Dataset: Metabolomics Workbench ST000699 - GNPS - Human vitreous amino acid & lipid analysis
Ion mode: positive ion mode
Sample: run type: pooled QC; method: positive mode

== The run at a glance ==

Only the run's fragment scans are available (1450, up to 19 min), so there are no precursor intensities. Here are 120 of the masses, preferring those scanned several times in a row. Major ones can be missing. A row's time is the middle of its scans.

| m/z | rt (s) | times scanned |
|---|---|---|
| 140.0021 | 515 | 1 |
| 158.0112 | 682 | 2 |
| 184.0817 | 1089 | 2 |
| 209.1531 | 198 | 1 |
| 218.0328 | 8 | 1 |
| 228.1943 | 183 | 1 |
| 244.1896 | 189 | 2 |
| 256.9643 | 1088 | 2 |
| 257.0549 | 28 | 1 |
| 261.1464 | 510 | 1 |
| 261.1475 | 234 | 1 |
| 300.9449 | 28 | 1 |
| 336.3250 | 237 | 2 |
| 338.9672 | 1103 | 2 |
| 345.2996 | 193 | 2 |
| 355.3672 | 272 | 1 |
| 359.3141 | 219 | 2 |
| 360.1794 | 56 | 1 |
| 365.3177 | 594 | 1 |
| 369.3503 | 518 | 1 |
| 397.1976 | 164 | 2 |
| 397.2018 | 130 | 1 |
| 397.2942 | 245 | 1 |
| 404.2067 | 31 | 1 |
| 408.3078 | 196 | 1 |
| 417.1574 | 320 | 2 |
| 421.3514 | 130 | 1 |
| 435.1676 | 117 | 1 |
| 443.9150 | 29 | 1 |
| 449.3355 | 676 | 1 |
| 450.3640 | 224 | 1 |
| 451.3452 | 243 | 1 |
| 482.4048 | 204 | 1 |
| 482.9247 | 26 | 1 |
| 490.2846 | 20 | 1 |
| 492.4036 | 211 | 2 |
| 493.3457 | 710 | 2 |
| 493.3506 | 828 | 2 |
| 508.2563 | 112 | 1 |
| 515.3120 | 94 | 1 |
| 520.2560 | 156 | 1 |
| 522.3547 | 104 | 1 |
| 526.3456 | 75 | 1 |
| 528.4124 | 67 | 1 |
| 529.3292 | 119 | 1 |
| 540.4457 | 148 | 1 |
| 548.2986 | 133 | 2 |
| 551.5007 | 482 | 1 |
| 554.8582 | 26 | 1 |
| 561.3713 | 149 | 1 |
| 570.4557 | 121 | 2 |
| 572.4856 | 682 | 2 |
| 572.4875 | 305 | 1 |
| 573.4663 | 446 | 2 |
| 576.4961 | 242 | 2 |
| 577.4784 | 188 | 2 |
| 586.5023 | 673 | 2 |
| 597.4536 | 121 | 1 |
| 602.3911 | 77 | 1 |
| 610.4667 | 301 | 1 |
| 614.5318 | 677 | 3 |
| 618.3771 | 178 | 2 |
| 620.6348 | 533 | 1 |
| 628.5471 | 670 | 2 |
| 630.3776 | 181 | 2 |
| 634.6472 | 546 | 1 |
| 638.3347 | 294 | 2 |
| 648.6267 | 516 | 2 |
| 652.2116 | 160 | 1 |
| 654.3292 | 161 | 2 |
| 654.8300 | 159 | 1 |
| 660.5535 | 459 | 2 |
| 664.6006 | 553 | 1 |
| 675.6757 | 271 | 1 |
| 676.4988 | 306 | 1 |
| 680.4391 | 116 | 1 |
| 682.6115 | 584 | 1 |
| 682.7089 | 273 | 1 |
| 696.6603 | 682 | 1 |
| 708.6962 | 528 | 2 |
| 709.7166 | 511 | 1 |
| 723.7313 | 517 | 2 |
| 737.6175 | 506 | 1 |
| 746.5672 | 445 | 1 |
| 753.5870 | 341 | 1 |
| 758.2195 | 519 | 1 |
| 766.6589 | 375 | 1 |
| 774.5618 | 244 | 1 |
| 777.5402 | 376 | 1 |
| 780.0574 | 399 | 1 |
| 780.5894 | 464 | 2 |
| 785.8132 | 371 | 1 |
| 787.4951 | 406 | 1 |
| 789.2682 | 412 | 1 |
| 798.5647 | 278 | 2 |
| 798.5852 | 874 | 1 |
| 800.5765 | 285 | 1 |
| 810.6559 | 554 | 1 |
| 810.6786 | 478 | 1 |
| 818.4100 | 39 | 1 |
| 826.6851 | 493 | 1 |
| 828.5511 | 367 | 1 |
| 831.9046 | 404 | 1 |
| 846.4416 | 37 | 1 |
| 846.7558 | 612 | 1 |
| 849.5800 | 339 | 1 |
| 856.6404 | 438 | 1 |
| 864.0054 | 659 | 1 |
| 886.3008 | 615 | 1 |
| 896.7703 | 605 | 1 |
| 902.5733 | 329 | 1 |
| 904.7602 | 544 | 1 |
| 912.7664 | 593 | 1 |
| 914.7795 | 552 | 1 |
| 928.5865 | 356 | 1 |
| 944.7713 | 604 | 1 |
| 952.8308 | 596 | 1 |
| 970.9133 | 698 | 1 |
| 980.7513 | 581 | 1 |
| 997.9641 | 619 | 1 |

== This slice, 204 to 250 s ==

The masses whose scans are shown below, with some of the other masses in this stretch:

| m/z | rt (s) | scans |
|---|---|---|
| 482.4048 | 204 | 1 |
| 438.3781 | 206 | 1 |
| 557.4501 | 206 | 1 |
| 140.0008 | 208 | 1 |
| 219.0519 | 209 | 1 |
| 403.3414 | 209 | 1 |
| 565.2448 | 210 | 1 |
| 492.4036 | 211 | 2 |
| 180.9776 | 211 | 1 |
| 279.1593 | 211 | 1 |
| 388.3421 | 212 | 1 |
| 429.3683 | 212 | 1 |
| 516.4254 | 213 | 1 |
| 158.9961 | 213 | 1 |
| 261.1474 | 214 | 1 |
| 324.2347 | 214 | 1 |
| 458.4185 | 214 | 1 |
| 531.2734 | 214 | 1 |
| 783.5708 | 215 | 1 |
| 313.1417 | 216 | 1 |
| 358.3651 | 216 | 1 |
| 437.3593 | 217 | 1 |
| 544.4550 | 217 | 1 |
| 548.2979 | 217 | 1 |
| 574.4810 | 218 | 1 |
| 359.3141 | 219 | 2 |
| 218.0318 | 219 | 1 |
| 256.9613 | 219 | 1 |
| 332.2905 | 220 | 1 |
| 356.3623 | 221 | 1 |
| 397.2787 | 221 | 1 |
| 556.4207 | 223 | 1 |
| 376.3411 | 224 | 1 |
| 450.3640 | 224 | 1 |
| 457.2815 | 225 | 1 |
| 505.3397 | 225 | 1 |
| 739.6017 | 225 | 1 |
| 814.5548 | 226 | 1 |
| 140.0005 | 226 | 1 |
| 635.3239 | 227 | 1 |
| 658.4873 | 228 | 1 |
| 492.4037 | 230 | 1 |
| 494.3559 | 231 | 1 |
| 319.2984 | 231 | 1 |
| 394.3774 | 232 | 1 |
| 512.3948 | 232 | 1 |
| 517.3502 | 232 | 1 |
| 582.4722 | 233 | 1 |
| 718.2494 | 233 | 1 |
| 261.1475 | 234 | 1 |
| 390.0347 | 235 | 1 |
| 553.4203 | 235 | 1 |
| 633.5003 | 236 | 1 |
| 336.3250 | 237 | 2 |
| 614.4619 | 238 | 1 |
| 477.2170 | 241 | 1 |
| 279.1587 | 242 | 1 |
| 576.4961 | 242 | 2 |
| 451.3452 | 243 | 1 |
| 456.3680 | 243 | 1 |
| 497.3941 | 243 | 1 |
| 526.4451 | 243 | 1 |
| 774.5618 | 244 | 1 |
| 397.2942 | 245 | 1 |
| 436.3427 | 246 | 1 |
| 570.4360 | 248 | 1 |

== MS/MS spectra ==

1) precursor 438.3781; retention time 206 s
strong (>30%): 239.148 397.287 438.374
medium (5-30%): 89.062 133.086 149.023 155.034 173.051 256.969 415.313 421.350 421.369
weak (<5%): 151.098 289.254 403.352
Likely formula C23H48O6 ([M+NH4]+, ion C23H52NO6+).

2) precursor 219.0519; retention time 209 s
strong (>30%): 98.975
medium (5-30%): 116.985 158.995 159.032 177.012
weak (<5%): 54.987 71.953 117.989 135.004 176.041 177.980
Likely metal adduct ion.

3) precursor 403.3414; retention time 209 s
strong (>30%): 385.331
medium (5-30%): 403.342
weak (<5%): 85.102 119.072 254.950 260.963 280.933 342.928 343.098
Tentative formulas, best first: C23H47O5+ 0.71; C24H43N4O+ 0.27. The first would be C23H46O5 as [M+H]+. Precursor loses H2O to 385.331.

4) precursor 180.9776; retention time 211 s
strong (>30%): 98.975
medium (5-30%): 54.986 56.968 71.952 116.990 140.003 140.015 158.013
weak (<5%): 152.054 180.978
Likely inorganic or metal-containing ion.

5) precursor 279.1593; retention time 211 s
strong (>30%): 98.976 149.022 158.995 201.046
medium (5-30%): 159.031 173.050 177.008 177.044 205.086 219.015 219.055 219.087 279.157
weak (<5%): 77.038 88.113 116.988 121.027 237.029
Reads as calcium adduct ion (CaC10H27N2O4+).

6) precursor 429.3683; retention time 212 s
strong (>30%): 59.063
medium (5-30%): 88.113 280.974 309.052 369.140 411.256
Composition C24H49N2O4+; not identified further. Another ion of the same compound would help confirm this.

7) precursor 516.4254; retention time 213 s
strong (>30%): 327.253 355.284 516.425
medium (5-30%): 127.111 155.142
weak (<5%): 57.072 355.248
Likely formula C29H54O6 ([M+NH4]+, ion C29H58NO6+). Likely class: Glycerolipids.
Assigned peaks: 127.111 C8H15O+; 155.142 C10H19O+; 327.253 C19H35O4+; 355.284 C21H39O4+; 516.425 C29H58NO6+ precursor

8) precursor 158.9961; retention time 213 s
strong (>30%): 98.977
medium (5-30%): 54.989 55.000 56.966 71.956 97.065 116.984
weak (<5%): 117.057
Likely inorganic or metal-containing ion.

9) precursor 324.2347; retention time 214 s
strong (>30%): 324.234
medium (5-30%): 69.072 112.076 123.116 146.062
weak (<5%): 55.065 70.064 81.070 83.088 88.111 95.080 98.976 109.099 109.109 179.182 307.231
Ion formula probably C19H34NOS+.
Assigned peaks: 70.064 C4H8N+; 112.076 C6H10NO+; 123.116 C9H15+; 146.062 C6H12NOS+; 324.234 C19H34NOS+ precursor

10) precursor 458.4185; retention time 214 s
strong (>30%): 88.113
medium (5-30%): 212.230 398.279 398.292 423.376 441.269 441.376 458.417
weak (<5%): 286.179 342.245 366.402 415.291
Tentative formulas, best first: C27H56NO4+ 0.16. Low-mass fragments fit 88.113 C5H14N+.

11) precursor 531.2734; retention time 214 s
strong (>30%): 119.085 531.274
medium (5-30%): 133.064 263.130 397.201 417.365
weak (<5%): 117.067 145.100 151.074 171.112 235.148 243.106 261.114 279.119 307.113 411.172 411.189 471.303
Ion formula probably C33H39O6+. Another ion of the same compound would help confirm this.
Assigned peaks: 119.085 C9H11+; 133.064 C9H9O+; 145.100 C11H13+; 235.148 C18H19+; 279.119 C22H15+; 397.201 C24H29O5+; 531.274 C33H39O6+ precursor

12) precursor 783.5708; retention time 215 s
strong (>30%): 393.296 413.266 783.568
Likely formula C46H80O8 ([M+Na]+, ion C46H80NaO8+).

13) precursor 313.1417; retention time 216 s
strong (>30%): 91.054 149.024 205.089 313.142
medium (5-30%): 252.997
Likely Benzyl butyl phthalate, CCCCOC(=O)c1ccccc1C(=O)OCc1ccccc1 or a close isomer (C19H20O4, [M+H]+). Likely class: Benzene and substituted derivatives.
Assigned peaks: 91.054 C7H7+; 149.024 C8H5O3+; 313.142 C19H21O4+ precursor
Structure candidates for C19H20O4 [M+H]+, most likely first: Benzyl butyl phthalate, CCCCOC(=O)c1ccccc1C(=O)OCc1ccccc1 (0.45); none of these (0.55)

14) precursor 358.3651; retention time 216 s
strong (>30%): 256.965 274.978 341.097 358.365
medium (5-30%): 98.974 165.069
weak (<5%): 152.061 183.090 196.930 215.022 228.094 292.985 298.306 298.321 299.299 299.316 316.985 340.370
Ion formula probably C22H48NO2+. Some main peaks are unassigned, so the spectrum may be mixed.

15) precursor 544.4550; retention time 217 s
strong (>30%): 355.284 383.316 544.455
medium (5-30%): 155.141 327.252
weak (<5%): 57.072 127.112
Likely formula C31H58O6 ([M+NH4]+, ion C31H62NO6+). Likely class: Glycerolipids.
Assigned peaks: 127.112 C8H15O+; 327.252 C19H35O4+; 355.284 C21H39O4+; 383.316 C23H43O4+; 544.455 C31H62NO6+ precursor

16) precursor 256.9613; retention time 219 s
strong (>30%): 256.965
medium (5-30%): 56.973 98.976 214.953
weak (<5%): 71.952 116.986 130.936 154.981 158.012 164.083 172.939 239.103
Likely inorganic or metal-containing ion.

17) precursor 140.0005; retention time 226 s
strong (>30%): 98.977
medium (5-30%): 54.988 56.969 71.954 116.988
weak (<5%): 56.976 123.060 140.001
Likely inorganic or metal-containing ion.

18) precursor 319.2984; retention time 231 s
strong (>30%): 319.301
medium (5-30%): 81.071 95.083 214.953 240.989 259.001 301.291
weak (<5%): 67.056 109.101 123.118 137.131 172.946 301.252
Ion formula probably C22H39O+. A better scan would help confirm this.

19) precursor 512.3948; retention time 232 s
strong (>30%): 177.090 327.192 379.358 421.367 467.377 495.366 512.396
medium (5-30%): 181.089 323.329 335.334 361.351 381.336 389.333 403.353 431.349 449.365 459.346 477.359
Likely formula C29H50O6 ([M+NH4]+, ion C29H54NO6+).
Assigned peaks: 177.090 C11H13O2+; 323.329 C22H43O+; 379.358 C25H47O2+; 381.336 C24H45O3+; 421.367 C27H49O3+ (C2H5NO3 lost); 431.349 C28H47O3+; 449.365 C28H49O4+ (CH5NO2 lost); 459.346 C29H47O4+ (2 H2O + NH3 lost); 467.377 C28H51O5+ (CH3NO lost); 477.359 C29H49O5+ (H2O + NH3 lost); 495.366 C29H51O6+ (NH3 lost); 512.396 C29H54NO6+ precursor

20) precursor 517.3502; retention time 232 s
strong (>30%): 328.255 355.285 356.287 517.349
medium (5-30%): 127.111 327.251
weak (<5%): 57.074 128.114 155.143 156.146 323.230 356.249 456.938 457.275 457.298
Comes out with scan 19, and together they fit one molecule, C29H50O6, as [M+NH4]+ there and [M+Na]+ here. That would make the ion C29H50NaO6+.

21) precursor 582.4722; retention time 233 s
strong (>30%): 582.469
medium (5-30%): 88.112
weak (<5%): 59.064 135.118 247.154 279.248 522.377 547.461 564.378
Tentative formulas, best first: C34H64NO6+ 0.26. Low-mass fragments fit 135.118 C10H15+, 88.112 C5H14N+.

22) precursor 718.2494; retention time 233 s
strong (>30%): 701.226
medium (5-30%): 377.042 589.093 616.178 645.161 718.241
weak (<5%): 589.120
Tentative formulas, best first: C38H40NO13+ 0.36; C35H41FNO14+ 0.11. Precursor loses NH3 to 701.226.

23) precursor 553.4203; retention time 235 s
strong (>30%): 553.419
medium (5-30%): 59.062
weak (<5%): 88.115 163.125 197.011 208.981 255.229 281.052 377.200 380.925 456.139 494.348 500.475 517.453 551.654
Ion formula probably C31H57N2O6+. Another ion of the same compound would help confirm this.

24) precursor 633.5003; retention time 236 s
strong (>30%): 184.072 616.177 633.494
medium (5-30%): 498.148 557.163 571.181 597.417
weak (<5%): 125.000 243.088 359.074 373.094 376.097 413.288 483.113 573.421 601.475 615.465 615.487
Composition C34H70N2O6P+; not identified further.

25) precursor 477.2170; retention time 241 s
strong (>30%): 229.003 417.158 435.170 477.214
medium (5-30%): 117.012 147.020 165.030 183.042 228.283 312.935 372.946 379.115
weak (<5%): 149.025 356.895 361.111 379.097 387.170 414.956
Ion formula probably C22H39O7P2+.
Assigned peaks: 147.020 C5H8O3P+; 165.030 C5H10O4P+; 417.158 C19H31O6P2+ (C3H8O lost); 435.170 C19H33O7P2+ (C3H6 lost); 477.214 C22H39O7P2+ precursor

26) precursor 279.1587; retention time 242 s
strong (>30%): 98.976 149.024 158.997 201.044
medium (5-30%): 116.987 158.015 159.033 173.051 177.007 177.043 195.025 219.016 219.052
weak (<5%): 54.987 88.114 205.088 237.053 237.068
Reads as calcium adduct ion (CaC10H27N2O4+).

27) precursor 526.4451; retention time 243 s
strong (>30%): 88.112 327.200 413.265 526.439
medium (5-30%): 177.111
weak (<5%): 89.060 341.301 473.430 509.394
Low-mass fragments fit 89.060 C4H9O2+, 88.112 C5H14N+.

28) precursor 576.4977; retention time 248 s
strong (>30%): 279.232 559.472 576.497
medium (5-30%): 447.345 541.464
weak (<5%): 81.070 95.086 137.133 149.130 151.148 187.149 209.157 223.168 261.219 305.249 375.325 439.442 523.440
Likely formula C36H62O4 ([M+NH4]+, ion C36H66NO4+). Likely class: Fatty Acyls.
Assigned peaks: 261.219 C18H29O+; 279.232 C18H31O2+; 447.345 C28H47O4+; 541.464 C36H61O3+ (H2O + NH3 lost); 559.472 C36H63O4+ (NH3 lost); 576.497 C36H66NO4+ precursor

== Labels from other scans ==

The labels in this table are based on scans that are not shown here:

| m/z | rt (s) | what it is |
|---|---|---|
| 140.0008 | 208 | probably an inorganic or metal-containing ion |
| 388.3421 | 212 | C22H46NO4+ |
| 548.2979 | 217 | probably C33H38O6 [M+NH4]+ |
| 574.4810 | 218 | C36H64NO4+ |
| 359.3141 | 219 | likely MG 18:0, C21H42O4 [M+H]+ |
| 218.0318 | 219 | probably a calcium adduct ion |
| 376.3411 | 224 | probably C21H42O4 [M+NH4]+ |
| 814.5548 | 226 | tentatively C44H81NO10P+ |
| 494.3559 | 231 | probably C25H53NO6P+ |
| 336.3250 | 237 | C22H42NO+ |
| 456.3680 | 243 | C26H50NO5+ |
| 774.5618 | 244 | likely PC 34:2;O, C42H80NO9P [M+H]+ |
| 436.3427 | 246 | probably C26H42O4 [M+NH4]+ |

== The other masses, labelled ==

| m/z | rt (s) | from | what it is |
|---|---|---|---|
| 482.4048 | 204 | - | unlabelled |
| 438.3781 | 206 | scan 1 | probably C23H48O6 [M+NH4]+ |
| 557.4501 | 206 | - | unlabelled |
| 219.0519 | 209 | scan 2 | probably a metal adduct ion |
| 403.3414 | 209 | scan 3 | unlabelled |
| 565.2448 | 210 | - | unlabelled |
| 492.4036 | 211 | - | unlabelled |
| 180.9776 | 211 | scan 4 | probably an inorganic or metal-containing ion |
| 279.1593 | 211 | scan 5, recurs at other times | probably a calcium adduct ion (perhaps background, or a peak's tail) |
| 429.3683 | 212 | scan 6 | probably C24H49N2O4+ |
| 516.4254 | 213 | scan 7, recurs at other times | probably C29H54O6 [M+NH4]+ (perhaps background, or a peak's tail) |
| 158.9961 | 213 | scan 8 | probably an inorganic or metal-containing ion |
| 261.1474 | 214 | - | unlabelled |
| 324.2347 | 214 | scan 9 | tentatively C19H34NOS+ |
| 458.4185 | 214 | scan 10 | unlabelled |
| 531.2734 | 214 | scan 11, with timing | probably [M+H]+ of the molecule that gives 548.2979 (C33H38O6) |
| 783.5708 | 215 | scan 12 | probably C46H80O8 [M+Na]+ |
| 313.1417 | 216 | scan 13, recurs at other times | likely Benzyl butyl phthalate or an isomer, C19H20O4 [M+H]+, usually a lab contaminant (perhaps background, or a peak's tail) |
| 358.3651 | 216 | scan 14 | tentatively C22H48NO2+ (the spectrum may be mixed) |
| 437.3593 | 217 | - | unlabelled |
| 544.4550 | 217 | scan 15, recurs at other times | probably C31H58O6 [M+NH4]+ (perhaps background, or a peak's tail) |
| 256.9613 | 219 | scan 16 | probably an inorganic or metal-containing ion |
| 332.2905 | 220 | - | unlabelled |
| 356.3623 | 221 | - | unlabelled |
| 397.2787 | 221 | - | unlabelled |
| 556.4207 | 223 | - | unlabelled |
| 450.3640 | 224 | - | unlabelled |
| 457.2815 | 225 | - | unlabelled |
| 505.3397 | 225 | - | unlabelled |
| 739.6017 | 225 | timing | probably [2M+Na]+ of the molecule that gives 376.3411 (C21H42O4) |
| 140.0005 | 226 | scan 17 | probably an inorganic or metal-containing ion |
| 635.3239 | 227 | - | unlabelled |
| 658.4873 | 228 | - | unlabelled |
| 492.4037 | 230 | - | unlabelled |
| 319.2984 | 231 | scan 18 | tentatively C22H39O+ |
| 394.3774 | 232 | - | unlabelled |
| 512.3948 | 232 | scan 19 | probably C29H50O6 [M+NH4]+ |
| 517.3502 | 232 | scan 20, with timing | probably [M+Na]+ of the molecule that gives 512.3948 (C29H50O6) |
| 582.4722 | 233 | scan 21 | unlabelled |
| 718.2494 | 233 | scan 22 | unlabelled |
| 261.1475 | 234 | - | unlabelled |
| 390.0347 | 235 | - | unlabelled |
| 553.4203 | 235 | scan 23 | tentatively C31H57N2O6+ |
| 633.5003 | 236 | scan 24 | probably C34H70N2O6P+ |
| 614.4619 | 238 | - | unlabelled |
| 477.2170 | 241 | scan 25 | tentatively C22H39O7P2+ |
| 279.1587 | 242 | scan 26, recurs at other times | probably a calcium adduct ion (perhaps background, or a peak's tail) |
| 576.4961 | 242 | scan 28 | probably C36H62O4 [M+NH4]+ |
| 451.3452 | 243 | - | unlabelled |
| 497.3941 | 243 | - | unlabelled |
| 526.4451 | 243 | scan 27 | unlabelled |
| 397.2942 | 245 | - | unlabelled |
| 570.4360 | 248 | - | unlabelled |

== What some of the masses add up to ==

- At 217 s, 2 masses probably come from one molecule, C33H38O6: 548.2979 [M+NH4]+ and 531.2734 [M+H]+.
- At 224 s, 2 masses probably come from one molecule, C21H42O4: 376.3411 [M+NH4]+ and 739.6017 [2M+Na]+.
- At 232 s, 2 masses probably come from one molecule, C29H50O6: 512.3948 [M+NH4]+ and 517.3502 [M+Na]+.